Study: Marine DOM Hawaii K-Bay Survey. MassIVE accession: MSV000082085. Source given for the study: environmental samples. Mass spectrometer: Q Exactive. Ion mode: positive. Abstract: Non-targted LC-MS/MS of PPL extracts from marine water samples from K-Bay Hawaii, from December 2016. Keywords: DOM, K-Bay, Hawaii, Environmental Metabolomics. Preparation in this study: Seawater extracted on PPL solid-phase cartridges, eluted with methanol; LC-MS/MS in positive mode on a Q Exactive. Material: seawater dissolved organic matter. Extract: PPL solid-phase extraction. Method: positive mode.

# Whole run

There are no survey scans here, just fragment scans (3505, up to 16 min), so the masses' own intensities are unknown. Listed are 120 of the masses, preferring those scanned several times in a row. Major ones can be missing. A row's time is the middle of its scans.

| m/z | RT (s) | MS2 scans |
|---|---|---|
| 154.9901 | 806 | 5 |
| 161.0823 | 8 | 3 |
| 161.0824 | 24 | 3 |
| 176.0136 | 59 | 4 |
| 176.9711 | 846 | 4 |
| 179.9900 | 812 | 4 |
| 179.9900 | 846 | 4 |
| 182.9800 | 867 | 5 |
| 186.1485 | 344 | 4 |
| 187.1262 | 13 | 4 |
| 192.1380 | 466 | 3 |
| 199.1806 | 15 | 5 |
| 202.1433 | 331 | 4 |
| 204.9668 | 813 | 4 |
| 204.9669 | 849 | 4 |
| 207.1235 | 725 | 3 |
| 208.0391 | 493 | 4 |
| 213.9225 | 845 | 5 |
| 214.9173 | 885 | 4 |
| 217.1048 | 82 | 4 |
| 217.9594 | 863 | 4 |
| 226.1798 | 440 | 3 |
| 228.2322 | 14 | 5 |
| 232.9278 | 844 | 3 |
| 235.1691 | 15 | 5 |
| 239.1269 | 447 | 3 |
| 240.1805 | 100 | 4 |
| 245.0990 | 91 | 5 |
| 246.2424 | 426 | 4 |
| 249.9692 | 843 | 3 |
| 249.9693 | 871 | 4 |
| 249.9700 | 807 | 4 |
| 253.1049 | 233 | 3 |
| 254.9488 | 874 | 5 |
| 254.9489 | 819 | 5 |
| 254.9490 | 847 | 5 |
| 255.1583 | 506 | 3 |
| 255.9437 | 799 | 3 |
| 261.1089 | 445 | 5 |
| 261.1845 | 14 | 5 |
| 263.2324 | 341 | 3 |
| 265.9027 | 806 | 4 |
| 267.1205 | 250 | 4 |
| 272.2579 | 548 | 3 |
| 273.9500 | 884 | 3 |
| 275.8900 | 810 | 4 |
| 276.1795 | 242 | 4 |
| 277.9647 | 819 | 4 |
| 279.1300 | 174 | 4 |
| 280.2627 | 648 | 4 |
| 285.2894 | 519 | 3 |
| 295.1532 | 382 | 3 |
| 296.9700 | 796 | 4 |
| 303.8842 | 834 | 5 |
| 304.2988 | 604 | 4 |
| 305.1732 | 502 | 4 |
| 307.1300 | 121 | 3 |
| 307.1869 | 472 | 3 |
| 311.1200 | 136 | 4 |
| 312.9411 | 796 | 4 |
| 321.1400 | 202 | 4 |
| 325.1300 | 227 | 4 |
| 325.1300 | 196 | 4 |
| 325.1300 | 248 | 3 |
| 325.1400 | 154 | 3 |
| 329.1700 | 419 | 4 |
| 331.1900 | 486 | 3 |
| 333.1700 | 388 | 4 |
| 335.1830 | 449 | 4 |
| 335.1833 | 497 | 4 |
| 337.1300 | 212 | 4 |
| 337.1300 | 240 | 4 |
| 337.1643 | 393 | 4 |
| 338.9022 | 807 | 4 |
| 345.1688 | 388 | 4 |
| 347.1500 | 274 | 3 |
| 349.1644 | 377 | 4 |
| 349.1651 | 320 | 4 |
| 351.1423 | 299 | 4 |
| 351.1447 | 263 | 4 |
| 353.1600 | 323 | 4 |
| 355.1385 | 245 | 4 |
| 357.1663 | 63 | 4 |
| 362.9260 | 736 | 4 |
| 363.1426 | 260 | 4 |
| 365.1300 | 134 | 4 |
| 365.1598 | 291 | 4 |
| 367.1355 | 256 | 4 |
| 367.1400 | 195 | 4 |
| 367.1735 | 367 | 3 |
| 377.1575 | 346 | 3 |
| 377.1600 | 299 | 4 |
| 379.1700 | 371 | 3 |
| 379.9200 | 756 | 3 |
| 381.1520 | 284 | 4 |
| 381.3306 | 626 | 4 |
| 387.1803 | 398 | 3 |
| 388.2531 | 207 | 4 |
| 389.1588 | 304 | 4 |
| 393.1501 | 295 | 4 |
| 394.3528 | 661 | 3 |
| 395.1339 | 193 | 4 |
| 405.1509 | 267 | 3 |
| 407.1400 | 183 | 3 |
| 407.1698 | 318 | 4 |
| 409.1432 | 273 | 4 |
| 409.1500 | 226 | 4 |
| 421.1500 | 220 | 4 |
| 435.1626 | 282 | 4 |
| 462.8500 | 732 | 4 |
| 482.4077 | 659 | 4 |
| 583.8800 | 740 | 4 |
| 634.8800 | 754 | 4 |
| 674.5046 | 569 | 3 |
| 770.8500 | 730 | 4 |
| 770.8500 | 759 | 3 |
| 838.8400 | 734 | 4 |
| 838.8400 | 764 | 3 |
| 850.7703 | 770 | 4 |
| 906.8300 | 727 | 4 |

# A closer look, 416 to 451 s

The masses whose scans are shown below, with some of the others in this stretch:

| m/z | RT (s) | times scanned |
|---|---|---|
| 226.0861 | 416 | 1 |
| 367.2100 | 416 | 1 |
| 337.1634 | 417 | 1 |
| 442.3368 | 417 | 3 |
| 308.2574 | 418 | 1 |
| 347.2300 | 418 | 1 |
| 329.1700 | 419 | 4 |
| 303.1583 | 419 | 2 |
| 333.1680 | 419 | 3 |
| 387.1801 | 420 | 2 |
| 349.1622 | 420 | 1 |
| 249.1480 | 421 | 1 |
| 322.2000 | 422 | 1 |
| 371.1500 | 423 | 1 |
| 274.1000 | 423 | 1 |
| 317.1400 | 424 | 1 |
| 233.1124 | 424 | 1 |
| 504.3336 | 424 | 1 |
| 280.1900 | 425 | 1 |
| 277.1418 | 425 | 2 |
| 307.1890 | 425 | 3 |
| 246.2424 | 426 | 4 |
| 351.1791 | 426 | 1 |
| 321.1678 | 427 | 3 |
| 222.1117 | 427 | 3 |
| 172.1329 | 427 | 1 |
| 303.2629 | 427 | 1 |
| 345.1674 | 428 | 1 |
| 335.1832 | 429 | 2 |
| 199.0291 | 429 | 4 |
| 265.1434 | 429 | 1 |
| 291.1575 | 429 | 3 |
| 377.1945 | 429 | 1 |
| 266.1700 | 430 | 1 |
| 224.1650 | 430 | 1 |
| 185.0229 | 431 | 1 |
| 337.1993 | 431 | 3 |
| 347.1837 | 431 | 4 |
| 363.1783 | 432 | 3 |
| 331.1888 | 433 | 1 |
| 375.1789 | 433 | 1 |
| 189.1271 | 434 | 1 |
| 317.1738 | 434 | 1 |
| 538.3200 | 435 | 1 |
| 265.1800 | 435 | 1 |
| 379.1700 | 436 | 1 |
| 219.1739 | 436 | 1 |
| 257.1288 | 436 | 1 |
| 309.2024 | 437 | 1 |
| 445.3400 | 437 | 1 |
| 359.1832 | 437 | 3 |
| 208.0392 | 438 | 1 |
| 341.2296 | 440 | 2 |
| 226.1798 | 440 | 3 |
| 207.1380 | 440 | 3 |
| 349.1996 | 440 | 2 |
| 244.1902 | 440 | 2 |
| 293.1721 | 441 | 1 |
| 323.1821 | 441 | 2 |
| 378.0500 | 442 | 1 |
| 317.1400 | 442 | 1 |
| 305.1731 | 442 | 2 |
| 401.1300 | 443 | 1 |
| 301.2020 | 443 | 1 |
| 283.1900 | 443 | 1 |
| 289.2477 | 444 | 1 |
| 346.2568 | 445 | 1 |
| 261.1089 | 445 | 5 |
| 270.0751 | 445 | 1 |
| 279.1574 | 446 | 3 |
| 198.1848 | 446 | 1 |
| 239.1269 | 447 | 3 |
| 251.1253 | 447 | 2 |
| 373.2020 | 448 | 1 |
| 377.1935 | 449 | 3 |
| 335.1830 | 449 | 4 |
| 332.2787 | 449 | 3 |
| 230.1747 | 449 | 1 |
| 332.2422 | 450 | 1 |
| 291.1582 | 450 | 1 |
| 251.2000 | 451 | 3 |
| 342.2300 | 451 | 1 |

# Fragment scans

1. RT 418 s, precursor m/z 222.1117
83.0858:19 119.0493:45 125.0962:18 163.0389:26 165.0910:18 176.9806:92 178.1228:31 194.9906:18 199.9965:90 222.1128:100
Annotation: Ion formula probably C12H16NO3+.
Annotated peaks: 222.1128 C12H16NO3+ precursor; 178.1228 C11H16NO+ loss of CO2; 165.0910 C10H13O2+ loss of C2H3NO; 163.0389 C9H7O3+ loss of C3H9N; 125.0962 C8H13O+ loss of C4H3NO2; 119.0493 C8H7O+; 83.0858 C6H11+

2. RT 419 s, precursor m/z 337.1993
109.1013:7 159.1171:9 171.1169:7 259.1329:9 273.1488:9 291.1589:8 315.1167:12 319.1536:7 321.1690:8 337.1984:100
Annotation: Ion formula probably C19H29O5+. A better scan would help confirm this.
Annotated peaks: 337.1984 C19H29O5+ precursor; 321.1690 C18H25O5+ loss of CH4; 291.1589 C17H23O4+ loss of C2H6O; 273.1488 C17H21O3+; 259.1329 C16H19O3+; 171.1169 C13H15+; 159.1171 C12H15+; 109.1013 C8H13+

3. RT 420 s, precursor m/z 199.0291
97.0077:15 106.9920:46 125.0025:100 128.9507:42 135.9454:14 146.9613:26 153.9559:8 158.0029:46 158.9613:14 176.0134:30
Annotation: Reads as inorganic or metal-containing ion. A better scan would help confirm this.

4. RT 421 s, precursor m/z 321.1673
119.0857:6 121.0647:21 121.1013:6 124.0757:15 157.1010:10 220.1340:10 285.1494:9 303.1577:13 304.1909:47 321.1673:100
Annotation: Ion formula probably C18H25O5+. A better scan would help confirm this.
Annotated peaks: 321.1673 C18H25O5+ precursor; 303.1577 C18H23O4+ loss of H2O; 285.1494 C18H21O3+ loss of 2 H2O; 157.1010 C12H13+; 121.1013 C9H13+; 121.0647 C8H9O+; 119.0857 C9H11+

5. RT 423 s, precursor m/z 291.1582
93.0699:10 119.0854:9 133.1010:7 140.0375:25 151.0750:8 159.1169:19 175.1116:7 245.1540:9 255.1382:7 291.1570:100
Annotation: The ion is C17H23O4+.
Annotated peaks: 291.1570 C17H23O4+ precursor; 255.1382 C17H19O2+ loss of 2 H2O; 245.1540 C16H21O2+ loss of CH2O2; 175.1116 C12H15O+; 159.1169 C12H15+; 151.0750 C9H11O2+; 133.1010 C10H13+; 119.0854 C9H11+; 93.0699 C7H9+

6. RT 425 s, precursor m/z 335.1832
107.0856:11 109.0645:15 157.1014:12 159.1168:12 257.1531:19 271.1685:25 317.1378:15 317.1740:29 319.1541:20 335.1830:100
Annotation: Ion formula probably C19H27O5+. A better scan would help confirm this.
Annotated peaks: 335.1830 C19H27O5+ precursor; 319.1541 C18H23O5+ loss of CH4; 317.1740 C19H25O4+ loss of H2O; 271.1685 C18H23O2+ loss of CH2O2 + H2O; 257.1531 C17H21O2+ loss of C2H6O3; 159.1168 C12H15+; 157.1014 C12H13+; 109.0645 C7H9O+; 107.0856 C8H11+

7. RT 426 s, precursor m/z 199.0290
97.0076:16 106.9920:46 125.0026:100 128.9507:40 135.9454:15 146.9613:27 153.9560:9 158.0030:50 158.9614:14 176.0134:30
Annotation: Reads as inorganic or metal-containing ion. A better scan would help confirm this.

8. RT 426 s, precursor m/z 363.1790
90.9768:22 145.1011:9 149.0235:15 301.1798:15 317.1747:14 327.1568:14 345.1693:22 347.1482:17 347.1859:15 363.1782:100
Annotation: Likely formula C20H26O6 ([M+H]+, ion C20H27O6+).
Annotated peaks: 363.1782 C20H27O6+ precursor; 347.1482 C19H23O6+ loss of CH4; 345.1693 C20H25O5+ loss of H2O; 327.1568 C20H23O4+ loss of 2 H2O; 317.1747 C19H25O4+ loss of CH2O2; 301.1798 C19H25O3+ loss of CH2O3; 149.0235 C8H5O3+; 145.1011 C11H13+

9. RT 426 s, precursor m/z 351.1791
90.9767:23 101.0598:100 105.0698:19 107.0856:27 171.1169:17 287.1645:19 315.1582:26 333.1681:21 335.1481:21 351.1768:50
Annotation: Losses from the precursor: H2O to 333.1681, 2 H2O to 315.1582, CH2O2 + H2O to 287.1645, C6H12O6 to 171.1169. Tentative formulas, best first: C19H27O6+ 0.88. The first would be C19H26O6 as [M+H]+. Under C19H27O6+: assigned product ions: 335.1481 C18H23O6+, 333.1681 C19H25O5+, 315.1582 C19H23O4+, 287.1645 C18H23O3+, 171.1169 C13H15+, 107.0856 C8H11+, 105.0698 C8H9+, 101.0598 C5H9O2+. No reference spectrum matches.

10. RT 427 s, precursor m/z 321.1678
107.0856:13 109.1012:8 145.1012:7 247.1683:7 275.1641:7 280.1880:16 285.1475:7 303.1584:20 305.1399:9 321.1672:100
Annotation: Likely formula C18H24O5 ([M+H]+, ion C18H25O5+). A better scan would help confirm this.
Annotated peaks: 321.1672 C18H25O5+ precursor; 305.1399 C17H21O5+ loss of CH4; 303.1584 C18H23O4+ loss of H2O; 285.1475 C18H21O3+ loss of 2 H2O; 275.1641 C17H23O3+ loss of CH2O2; 247.1683 C16H23O2+ loss of C2H2O3; 145.1012 C11H13+; 109.1012 C8H13+; 107.0856 C8H11+

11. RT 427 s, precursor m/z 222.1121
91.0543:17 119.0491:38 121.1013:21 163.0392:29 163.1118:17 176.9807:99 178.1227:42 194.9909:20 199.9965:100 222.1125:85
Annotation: Ion formula probably C12H16NO3+.
Annotated peaks: 222.1125 C12H16NO3+ precursor; 178.1227 C11H16NO+ loss of CO2; 163.1118 C11H15O+ loss of CHNO2; 163.0392 C9H7O3+ loss of C3H9N; 121.1013 C9H13+; 119.0491 C8H7O+; 91.0543 C7H7+

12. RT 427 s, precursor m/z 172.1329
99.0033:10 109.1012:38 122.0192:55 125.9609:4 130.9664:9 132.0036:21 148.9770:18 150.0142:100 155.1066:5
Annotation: Ion formula probably C9H18NO2+. May be an in-source fragment. Some main peaks are unassigned, so the spectrum may be mixed.

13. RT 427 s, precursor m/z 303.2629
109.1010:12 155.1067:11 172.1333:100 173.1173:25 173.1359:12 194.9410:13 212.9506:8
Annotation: Tentative formulas, best first: C16H35N2O3+ 0.24. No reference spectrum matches.

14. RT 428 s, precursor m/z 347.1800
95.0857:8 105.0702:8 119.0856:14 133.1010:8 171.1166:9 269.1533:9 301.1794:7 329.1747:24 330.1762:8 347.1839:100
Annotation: Small ions: 171.1166 C13H15+, 133.1010 C10H13+, 119.0856 C9H11+, 105.0702 C8H9+, 95.0857 C7H11+. No formula scored well. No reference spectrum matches.

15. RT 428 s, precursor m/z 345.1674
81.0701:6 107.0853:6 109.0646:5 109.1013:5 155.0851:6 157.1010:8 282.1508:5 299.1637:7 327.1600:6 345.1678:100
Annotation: The ion is C20H25O5+. A better scan would help confirm this.
Ranked candidates for C20H24O5 [M+H]+: 0.06 CC(C)C1CC2OC23C2(C)CCC4=C(COC4=O)C2CC2OC23C1=O; 0.05 CC1CC2(C)C(CC3OC34C(C)C3(C)OC3C3OC324)C2=C1C(=O)OC2; 0.04 Eriocalyxin A, CC1C(=O)C23CC1CCC2C1(COC3=O)C(=O)C=CC(C)(C)C1C=O; 0.85 none of these
Annotated peaks: 345.1678 C20H25O5+ precursor; 327.1600 C20H23O4+ loss of H2O; 299.1637 C19H23O3+ loss of CH2O2; 157.1010 C12H13+; 155.0851 C12H11+; 109.1013 C8H13+; 109.0646 C7H9O+; 107.0853 C8H11+; 81.0701 C6H9+

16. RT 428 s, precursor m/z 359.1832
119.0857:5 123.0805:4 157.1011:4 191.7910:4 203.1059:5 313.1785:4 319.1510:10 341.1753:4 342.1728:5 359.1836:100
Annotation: Ion formula probably C21H27O5+. A better scan would help confirm this.
Ranked candidates for C21H26O5 [M+H]+: 0.13 C=C1OCC2=C1CCC1(C)C2CC2OC23C(O)C2(C(C)C)OC2C2OC213; 0.06 CC(C)C12OC1C1OC13C1(C)CCC4=C(COC4=O)C1CC1OC13C2C; 0.05 CC1CC2(C)C(CC3OC34C(=O)C(C(C)C)CC3OC324)C2=C1C(=O)OC2; 0.03 CC(C)C12OC1C1OC13C1(C)CCC4=C(COC4=O)C1CC1CC13C2O; 0.73 none of these
Annotated peaks: 359.1836 C21H27O5+ precursor; 341.1753 C21H25O4+ loss of H2O; 313.1785 C20H25O3+ loss of CH2O2; 203.1059 C13H15O2+; 157.1011 C12H13+; 123.0805 C8H11O+; 119.0857 C9H11+

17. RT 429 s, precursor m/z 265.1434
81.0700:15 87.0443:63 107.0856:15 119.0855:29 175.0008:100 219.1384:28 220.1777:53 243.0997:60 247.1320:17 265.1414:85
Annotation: The ion is C15H21O4+.

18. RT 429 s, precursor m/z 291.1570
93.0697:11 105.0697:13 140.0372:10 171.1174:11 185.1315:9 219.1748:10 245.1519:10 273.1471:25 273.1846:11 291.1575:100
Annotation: Ion formula probably C17H23O4+.
Annotated peaks: 291.1575 C17H23O4+ precursor; 273.1471 C17H21O3+ loss of H2O; 219.1748 C15H23O+ loss of C2O3; 185.1315 C14H17+; 171.1174 C13H15+; 105.0697 C8H9+; 93.0697 C7H9+

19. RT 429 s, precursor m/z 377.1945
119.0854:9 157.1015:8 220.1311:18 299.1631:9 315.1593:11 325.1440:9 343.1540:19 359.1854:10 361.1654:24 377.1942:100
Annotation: Likely formula C21H28O6 ([M+H]+, ion C21H29O6+).
Ranked candidates for C21H28O6 [M+H]+: 0.17 picrasin B, COC1=C(C)C2CC(=O)OC3CC4C(C)CC(O)C(=O)C4(C)C(C1=O)C32C; 0.83 none of these
Annotated peaks: 377.1942 C21H29O6+ precursor; 361.1654 C20H25O6+ loss of CH4; 359.1854 C21H27O5+ loss of H2O; 343.1540 C20H23O5+; 325.1440 C20H21O4+; 315.1593 C19H23O4+ loss of C2H6O2; 299.1631 C19H23O3+ loss of C2H6O3; 157.1015 C12H13+; 119.0854 C9H11+

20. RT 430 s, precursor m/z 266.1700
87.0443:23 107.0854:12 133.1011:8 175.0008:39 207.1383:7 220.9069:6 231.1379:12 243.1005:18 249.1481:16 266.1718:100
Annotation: Small ions: 133.1011 C10H13+, 107.0854 C8H11+, 87.0443 C4H7O2+. No formula scored well. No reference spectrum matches.

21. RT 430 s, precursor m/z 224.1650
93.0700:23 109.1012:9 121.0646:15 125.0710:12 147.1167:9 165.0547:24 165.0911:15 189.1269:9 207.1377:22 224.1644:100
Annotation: Ion formula probably C13H22NO2+.
Annotated peaks: 224.1644 C13H22NO2+ precursor; 207.1377 C13H19O2+ loss of NH3; 189.1269 C13H17O+ loss of H2O + NH3; 165.0911 C10H13O2+ loss of C3H9N; 147.1167 C11H15+ loss of C2H7NO2; 121.0646 C8H9O+; 109.1012 C8H13+; 93.0700 C7H9+

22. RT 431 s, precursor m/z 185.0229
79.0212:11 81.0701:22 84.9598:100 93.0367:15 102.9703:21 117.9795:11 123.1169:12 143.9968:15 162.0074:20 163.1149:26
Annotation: Reads as calcium adduct ion (CaC5H9N2O3+). A better scan would help confirm this.

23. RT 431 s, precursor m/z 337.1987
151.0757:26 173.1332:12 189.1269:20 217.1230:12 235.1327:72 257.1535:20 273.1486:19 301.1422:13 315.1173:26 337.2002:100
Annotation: The ion is C19H29O5+. A better scan would help confirm this.
Annotated peaks: 337.2002 C19H29O5+ precursor; 273.1486 C17H21O3+; 257.1535 C17H21O2+; 235.1327 C14H19O3+; 217.1230 C14H17O2+; 189.1269 C13H17O+; 173.1332 C13H17+; 151.0757 C9H11O2+

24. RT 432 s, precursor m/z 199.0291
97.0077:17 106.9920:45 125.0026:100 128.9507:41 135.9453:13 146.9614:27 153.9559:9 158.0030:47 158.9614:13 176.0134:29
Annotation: Reads as inorganic or metal-containing ion. A better scan would help confirm this.

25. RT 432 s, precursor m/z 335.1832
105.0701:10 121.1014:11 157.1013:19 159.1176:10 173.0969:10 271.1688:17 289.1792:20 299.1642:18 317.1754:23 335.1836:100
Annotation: Ion formula probably C19H27O5+.
Annotated peaks: 335.1836 C19H27O5+ precursor; 317.1754 C19H25O4+ loss of H2O; 299.1642 C19H23O3+ loss of 2 H2O; 289.1792 C18H25O3+ loss of CH2O2; 271.1688 C18H23O2+ loss of CH2O2 + H2O; 173.0969 C12H13O+; 159.1176 C12H15+; 157.1013 C12H13+; 121.1014 C9H13+; 105.0701 C8H9+

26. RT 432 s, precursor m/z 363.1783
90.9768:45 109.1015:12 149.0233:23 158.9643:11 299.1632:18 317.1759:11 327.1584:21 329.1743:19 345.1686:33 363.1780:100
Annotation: Ion formula probably C20H27O6+.
Annotated peaks: 363.1780 C20H27O6+ precursor; 345.1686 C20H25O5+ loss of H2O; 327.1584 C20H23O4+ loss of 2 H2O; 317.1759 C19H25O4+ loss of CH2O2; 299.1632 C19H23O3+ loss of CH2O2 + H2O; 149.0233 C8H5O3+; 109.1015 C8H13+

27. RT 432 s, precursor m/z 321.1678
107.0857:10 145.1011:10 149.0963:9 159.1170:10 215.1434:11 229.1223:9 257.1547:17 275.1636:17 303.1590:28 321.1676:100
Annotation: Ion formula probably C18H25O5+.
Annotated peaks: 321.1676 C18H25O5+ precursor; 303.1590 C18H23O4+ loss of H2O; 275.1636 C17H23O3+ loss of CH2O2; 257.1547 C17H21O2+ loss of CH2O2 + H2O; 229.1223 C15H17O2+ loss of C3H8O3; 215.1434 C15H19O+; 159.1170 C12H15+; 149.0963 C10H13O+; 145.1011 C11H13+; 107.0857 C8H11+

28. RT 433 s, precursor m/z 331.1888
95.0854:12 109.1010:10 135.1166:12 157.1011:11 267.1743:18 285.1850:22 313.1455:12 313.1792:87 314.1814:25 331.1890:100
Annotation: Ion formula probably C20H27O4+.
Annotated peaks: 331.1890 C20H27O4+ precursor; 313.1792 C20H25O3+ loss of H2O; 285.1850 C19H25O2+ loss of CH2O2; 267.1743 C19H23O+ loss of CH2O2 + H2O; 157.1011 C12H13+; 135.1166 C10H15+; 109.1010 C8H13+; 95.0854 C7H11+

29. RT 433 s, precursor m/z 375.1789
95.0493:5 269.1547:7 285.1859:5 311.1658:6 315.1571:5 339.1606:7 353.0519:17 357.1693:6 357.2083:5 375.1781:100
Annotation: Ion formula probably C21H27O6+.
Ranked candidates for C21H26O6 [M+H]+: 0.14 3',4-O-Dimethylcedrusin, COc1ccc(C2Oc3c(OC)cc(CCCO)cc3C2CO)cc1OC; 0.08 COC1CCC2C3(C)CC(c4ccoc4)OC(=O)C3CC3OC(=O)C1C32C; 0.78 none of these
Annotated peaks: 375.1781 C21H27O6+ precursor; 357.1693 C21H25O5+ loss of H2O; 339.1606 C21H23O4+ loss of 2 H2O; 315.1571 C19H23O4+ loss of C2H4O2; 311.1658 C20H23O3+ loss of CH2O2 + H2O; 285.1859 C19H25O2+ loss of C2H2O4; 269.1547 C18H21O2+; 95.0493 C6H7O+

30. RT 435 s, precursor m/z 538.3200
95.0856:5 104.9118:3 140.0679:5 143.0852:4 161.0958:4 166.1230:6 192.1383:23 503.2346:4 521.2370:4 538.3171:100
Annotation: Small ions: 143.0852 C11H11+, 95.0856 C7H11+. No formula scored well. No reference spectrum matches.

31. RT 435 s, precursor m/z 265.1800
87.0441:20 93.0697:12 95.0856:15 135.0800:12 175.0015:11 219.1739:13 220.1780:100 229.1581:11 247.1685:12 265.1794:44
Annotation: The ion is C16H25O3+.
Annotated peaks: 265.1794 C16H25O3+ precursor; 247.1685 C16H23O2+ loss of H2O; 229.1581 C16H21O+ loss of 2 H2O; 219.1739 C15H23O+ loss of CH2O2; 135.0800 C9H11O+; 95.0856 C7H11+; 93.0697 C7H9+; 87.0441 C4H7O2+

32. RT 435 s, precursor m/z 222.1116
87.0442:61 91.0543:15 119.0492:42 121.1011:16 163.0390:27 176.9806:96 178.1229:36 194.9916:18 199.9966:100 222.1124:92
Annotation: Ion formula probably C12H16NO3+.
Annotated peaks: 222.1124 C12H16NO3+ precursor; 178.1229 C11H16NO+ loss of CO2; 163.0390 C9H7O3+ loss of C3H9N; 121.1011 C9H13+; 119.0492 C8H7O+; 91.0543 C7H7+; 87.0442 C4H7O2+

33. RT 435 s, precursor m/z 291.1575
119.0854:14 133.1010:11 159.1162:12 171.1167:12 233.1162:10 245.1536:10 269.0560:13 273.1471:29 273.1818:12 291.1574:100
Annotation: The ion is C17H23O4+. A better scan would help confirm this.
Annotated peaks: 291.1574 C17H23O4+ precursor; 273.1471 C17H21O3+ loss of H2O; 245.1536 C16H21O2+ loss of CH2O2; 233.1162 C14H17O3+ loss of C3H6O; 171.1167 C13H15+; 159.1162 C12H15+; 133.1010 C10H13+; 119.0854 C9H11+

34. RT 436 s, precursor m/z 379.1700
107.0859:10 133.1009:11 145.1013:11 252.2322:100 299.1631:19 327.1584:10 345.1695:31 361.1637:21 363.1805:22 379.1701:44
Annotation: Small ions: 145.1013 C11H13+, 133.1009 C10H13+, 107.0859 C8H11+. No formula scored well. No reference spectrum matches.

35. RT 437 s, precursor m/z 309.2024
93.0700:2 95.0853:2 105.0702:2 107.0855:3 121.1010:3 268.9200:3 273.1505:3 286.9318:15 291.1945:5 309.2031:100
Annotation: Small ions: 107.0855 C8H11+, 105.0702 C8H9+, 95.0853 C7H11+, 93.0700 C7H9+. No formula scored well. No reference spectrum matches.

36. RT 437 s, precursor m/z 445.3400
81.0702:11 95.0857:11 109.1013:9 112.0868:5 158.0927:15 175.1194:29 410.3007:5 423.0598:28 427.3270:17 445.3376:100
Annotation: Small ions: 109.1013 C8H13+, 95.0857 C7H11+, 81.0702 C6H9+. No formula scored well. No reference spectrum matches.

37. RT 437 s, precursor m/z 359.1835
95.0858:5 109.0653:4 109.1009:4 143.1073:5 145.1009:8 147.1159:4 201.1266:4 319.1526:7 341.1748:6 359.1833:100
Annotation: Ion formula probably C21H27O5+. A better scan would help confirm this.
Ranked candidates for C21H26O5 [M+H]+: 0.13 C=C1OCC2=C1CCC1(C)C2CC2OC23C(O)C2(C(C)C)OC2C2OC213; 0.06 CC(C)C12OC1C1OC13C1(C)CCC4=C(COC4=O)C1CC1OC13C2C; 0.05 CC1CC2(C)C(CC3OC34C(=O)C(C(C)C)CC3OC324)C2=C1C(=O)OC2; 0.03 CC(C)C12OC1C1OC13C1(C)CCC4=C(COC4=O)C1CC1CC13C2O; 0.73 none of these
Annotated peaks: 359.1833 C21H27O5+ precursor; 341.1748 C21H25O4+ loss of H2O; 319.1526 C18H23O5+ loss of C3H4; 201.1266 C14H17O+; 147.1159 C11H15+; 145.1009 C11H13+; 143.1073 C8H15O2+; 109.1009 C8H13+; 109.0653 C7H9O+; 95.0858 C7H11+

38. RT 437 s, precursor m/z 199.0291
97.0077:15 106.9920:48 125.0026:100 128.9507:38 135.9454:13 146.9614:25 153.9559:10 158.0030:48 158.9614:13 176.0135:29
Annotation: Reads as inorganic or metal-containing ion. A better scan would help confirm this.

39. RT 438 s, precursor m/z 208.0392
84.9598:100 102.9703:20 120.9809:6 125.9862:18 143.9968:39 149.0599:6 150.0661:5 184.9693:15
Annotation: Reads as inorganic or metal-containing ion.

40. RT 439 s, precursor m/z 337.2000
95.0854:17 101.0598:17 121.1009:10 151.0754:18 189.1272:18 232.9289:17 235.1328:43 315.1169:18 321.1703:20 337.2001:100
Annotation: Ion formula probably C19H29O5+.
Annotated peaks: 337.2001 C19H29O5+ precursor; 321.1703 C18H25O5+ loss of CH4; 235.1328 C14H19O3+; 189.1272 C13H17O+; 151.0754 C9H11O2+; 121.1009 C9H13+; 101.0598 C5H9O2+; 95.0854 C7H11+

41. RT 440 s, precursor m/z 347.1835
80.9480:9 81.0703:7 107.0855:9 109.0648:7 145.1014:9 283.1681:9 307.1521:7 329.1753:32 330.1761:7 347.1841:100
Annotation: Ion formula probably C20H27O5+.
Annotated peaks: 347.1841 C20H27O5+ precursor; 329.1753 C20H25O4+ loss of H2O; 307.1521 C17H23O5+ loss of C3H4; 283.1681 C19H23O2+ loss of CH2O2 + H2O; 145.1014 C11H13+; 109.0648 C7H9O+; 107.0855 C8H11+; 81.0703 C6H9+

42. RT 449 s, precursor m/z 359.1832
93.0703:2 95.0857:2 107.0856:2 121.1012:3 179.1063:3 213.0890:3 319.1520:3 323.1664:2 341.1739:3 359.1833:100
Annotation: Ion formula probably C21H27O5+. A better scan would help confirm this.
Annotated peaks: 359.1833 C21H27O5+ precursor; 341.1739 C21H25O4+ loss of H2O; 323.1664 C21H23O3+ loss of 2 H2O; 319.1520 C18H23O5+ loss of C3H4; 179.1063 C11H15O2+; 121.1012 C9H13+; 107.0856 C8H11+; 95.0857 C7H11+; 93.0703 C7H9+

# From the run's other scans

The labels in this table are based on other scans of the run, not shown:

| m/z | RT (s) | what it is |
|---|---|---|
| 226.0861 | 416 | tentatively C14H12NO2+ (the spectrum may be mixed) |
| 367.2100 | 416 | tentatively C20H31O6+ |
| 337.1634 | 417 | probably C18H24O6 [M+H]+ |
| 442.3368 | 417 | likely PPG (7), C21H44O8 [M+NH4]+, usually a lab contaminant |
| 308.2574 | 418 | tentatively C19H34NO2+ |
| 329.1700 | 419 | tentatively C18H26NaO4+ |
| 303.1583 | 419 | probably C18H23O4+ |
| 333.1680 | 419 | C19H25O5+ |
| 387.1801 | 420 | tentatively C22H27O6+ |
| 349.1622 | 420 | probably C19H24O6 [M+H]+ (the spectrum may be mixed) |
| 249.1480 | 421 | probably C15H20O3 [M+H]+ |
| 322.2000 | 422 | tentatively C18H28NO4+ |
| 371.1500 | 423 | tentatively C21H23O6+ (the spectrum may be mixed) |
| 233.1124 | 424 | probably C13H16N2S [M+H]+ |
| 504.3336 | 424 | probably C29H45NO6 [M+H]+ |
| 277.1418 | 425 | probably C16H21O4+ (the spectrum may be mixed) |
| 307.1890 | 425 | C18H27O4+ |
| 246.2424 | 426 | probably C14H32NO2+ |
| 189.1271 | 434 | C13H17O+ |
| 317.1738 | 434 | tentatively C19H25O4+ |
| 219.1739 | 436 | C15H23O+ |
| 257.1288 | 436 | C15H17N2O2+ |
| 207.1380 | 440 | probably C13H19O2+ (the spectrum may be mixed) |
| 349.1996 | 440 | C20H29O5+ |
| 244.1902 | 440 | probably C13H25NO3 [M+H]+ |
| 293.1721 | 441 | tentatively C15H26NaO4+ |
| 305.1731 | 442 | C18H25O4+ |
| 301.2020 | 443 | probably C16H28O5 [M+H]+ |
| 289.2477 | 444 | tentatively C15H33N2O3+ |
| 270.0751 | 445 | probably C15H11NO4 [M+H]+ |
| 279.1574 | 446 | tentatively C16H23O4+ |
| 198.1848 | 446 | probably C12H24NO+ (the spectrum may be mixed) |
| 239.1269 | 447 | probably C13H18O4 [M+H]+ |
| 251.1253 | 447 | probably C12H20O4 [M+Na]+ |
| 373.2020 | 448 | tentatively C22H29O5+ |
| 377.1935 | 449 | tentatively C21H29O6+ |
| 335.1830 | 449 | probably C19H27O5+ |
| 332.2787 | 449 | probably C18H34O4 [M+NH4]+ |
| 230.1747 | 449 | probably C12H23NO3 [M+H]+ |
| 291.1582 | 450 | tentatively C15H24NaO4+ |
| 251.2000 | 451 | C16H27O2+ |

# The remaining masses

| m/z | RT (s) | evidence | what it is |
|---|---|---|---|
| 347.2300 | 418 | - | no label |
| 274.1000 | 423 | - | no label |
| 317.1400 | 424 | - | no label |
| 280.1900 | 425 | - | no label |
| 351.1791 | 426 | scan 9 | no label |
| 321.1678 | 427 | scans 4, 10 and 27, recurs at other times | probably C18H24O5 [M+H]+ (perhaps background, or a peak's tail) |
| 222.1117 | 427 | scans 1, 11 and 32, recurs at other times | tentatively C12H16NO3+ (perhaps background, or a peak's tail) |
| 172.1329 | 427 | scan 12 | tentatively C9H18NO2+ (the spectrum may be mixed) |
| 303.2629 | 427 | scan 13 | no label |
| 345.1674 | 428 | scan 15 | probably C20H25O5+ |
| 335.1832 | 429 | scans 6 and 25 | tentatively C19H27O5+ |
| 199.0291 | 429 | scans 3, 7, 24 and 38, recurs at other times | probably an inorganic or metal-containing ion (perhaps background, or a peak's tail) |
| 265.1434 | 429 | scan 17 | probably C15H21O4+ |
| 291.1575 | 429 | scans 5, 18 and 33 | C17H23O4+ |
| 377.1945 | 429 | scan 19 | probably C21H28O6 [M+H]+ |
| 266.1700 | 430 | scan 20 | no label |
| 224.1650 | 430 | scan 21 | tentatively C13H22NO2+ |
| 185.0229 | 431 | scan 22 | probably a calcium adduct ion |
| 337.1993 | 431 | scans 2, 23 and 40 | tentatively C19H29O5+ |
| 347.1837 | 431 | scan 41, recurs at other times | tentatively C20H27O5+ (perhaps background, or a peak's tail) |
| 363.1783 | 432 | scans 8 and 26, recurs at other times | probably C20H26O6 [M+H]+ (perhaps background, or a peak's tail) |
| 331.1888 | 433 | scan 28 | tentatively C20H27O4+ |
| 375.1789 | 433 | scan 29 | tentatively C21H27O6+ |
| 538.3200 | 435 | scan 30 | no label |
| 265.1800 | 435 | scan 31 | C16H25O3+ |
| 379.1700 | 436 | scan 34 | no label |
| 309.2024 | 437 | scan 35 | no label |
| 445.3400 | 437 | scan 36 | no label |
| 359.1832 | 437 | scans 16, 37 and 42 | tentatively C21H27O5+ |
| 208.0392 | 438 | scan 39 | probably an inorganic or metal-containing ion |
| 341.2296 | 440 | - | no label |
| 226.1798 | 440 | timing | probably [M+H-H2O]+ of the molecule that gives 244.1902 (C13H25NO3) |
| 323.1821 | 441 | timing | probably [M+Na]+ of the molecule that gives 301.2020 (C16H28O5) |
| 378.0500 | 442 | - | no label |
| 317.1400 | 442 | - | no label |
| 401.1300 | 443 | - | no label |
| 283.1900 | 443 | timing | probably [M+H-H2O]+ of the molecule that gives 301.2020 (C16H28O5) |
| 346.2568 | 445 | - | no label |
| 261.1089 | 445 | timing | probably [M+Na]+ of the molecule that gives 239.1269 (C13H18O4) |
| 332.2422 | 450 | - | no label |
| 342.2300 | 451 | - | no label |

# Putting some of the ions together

- At 440 s, 2 masses probably come from one molecule, C13H25NO3: 244.1902 [M+H]+ and 226.1798 [M+H-H2O]+.
- At 443 s, 3 masses probably come from one molecule, C16H28O5: 301.2020 [M+H]+, 323.1821 [M+Na]+ and 283.1900 [M+H-H2O]+.
- At 447 s, 2 masses probably come from one molecule, C13H18O4: 239.1269 [M+H]+ and 261.1089 [M+Na]+.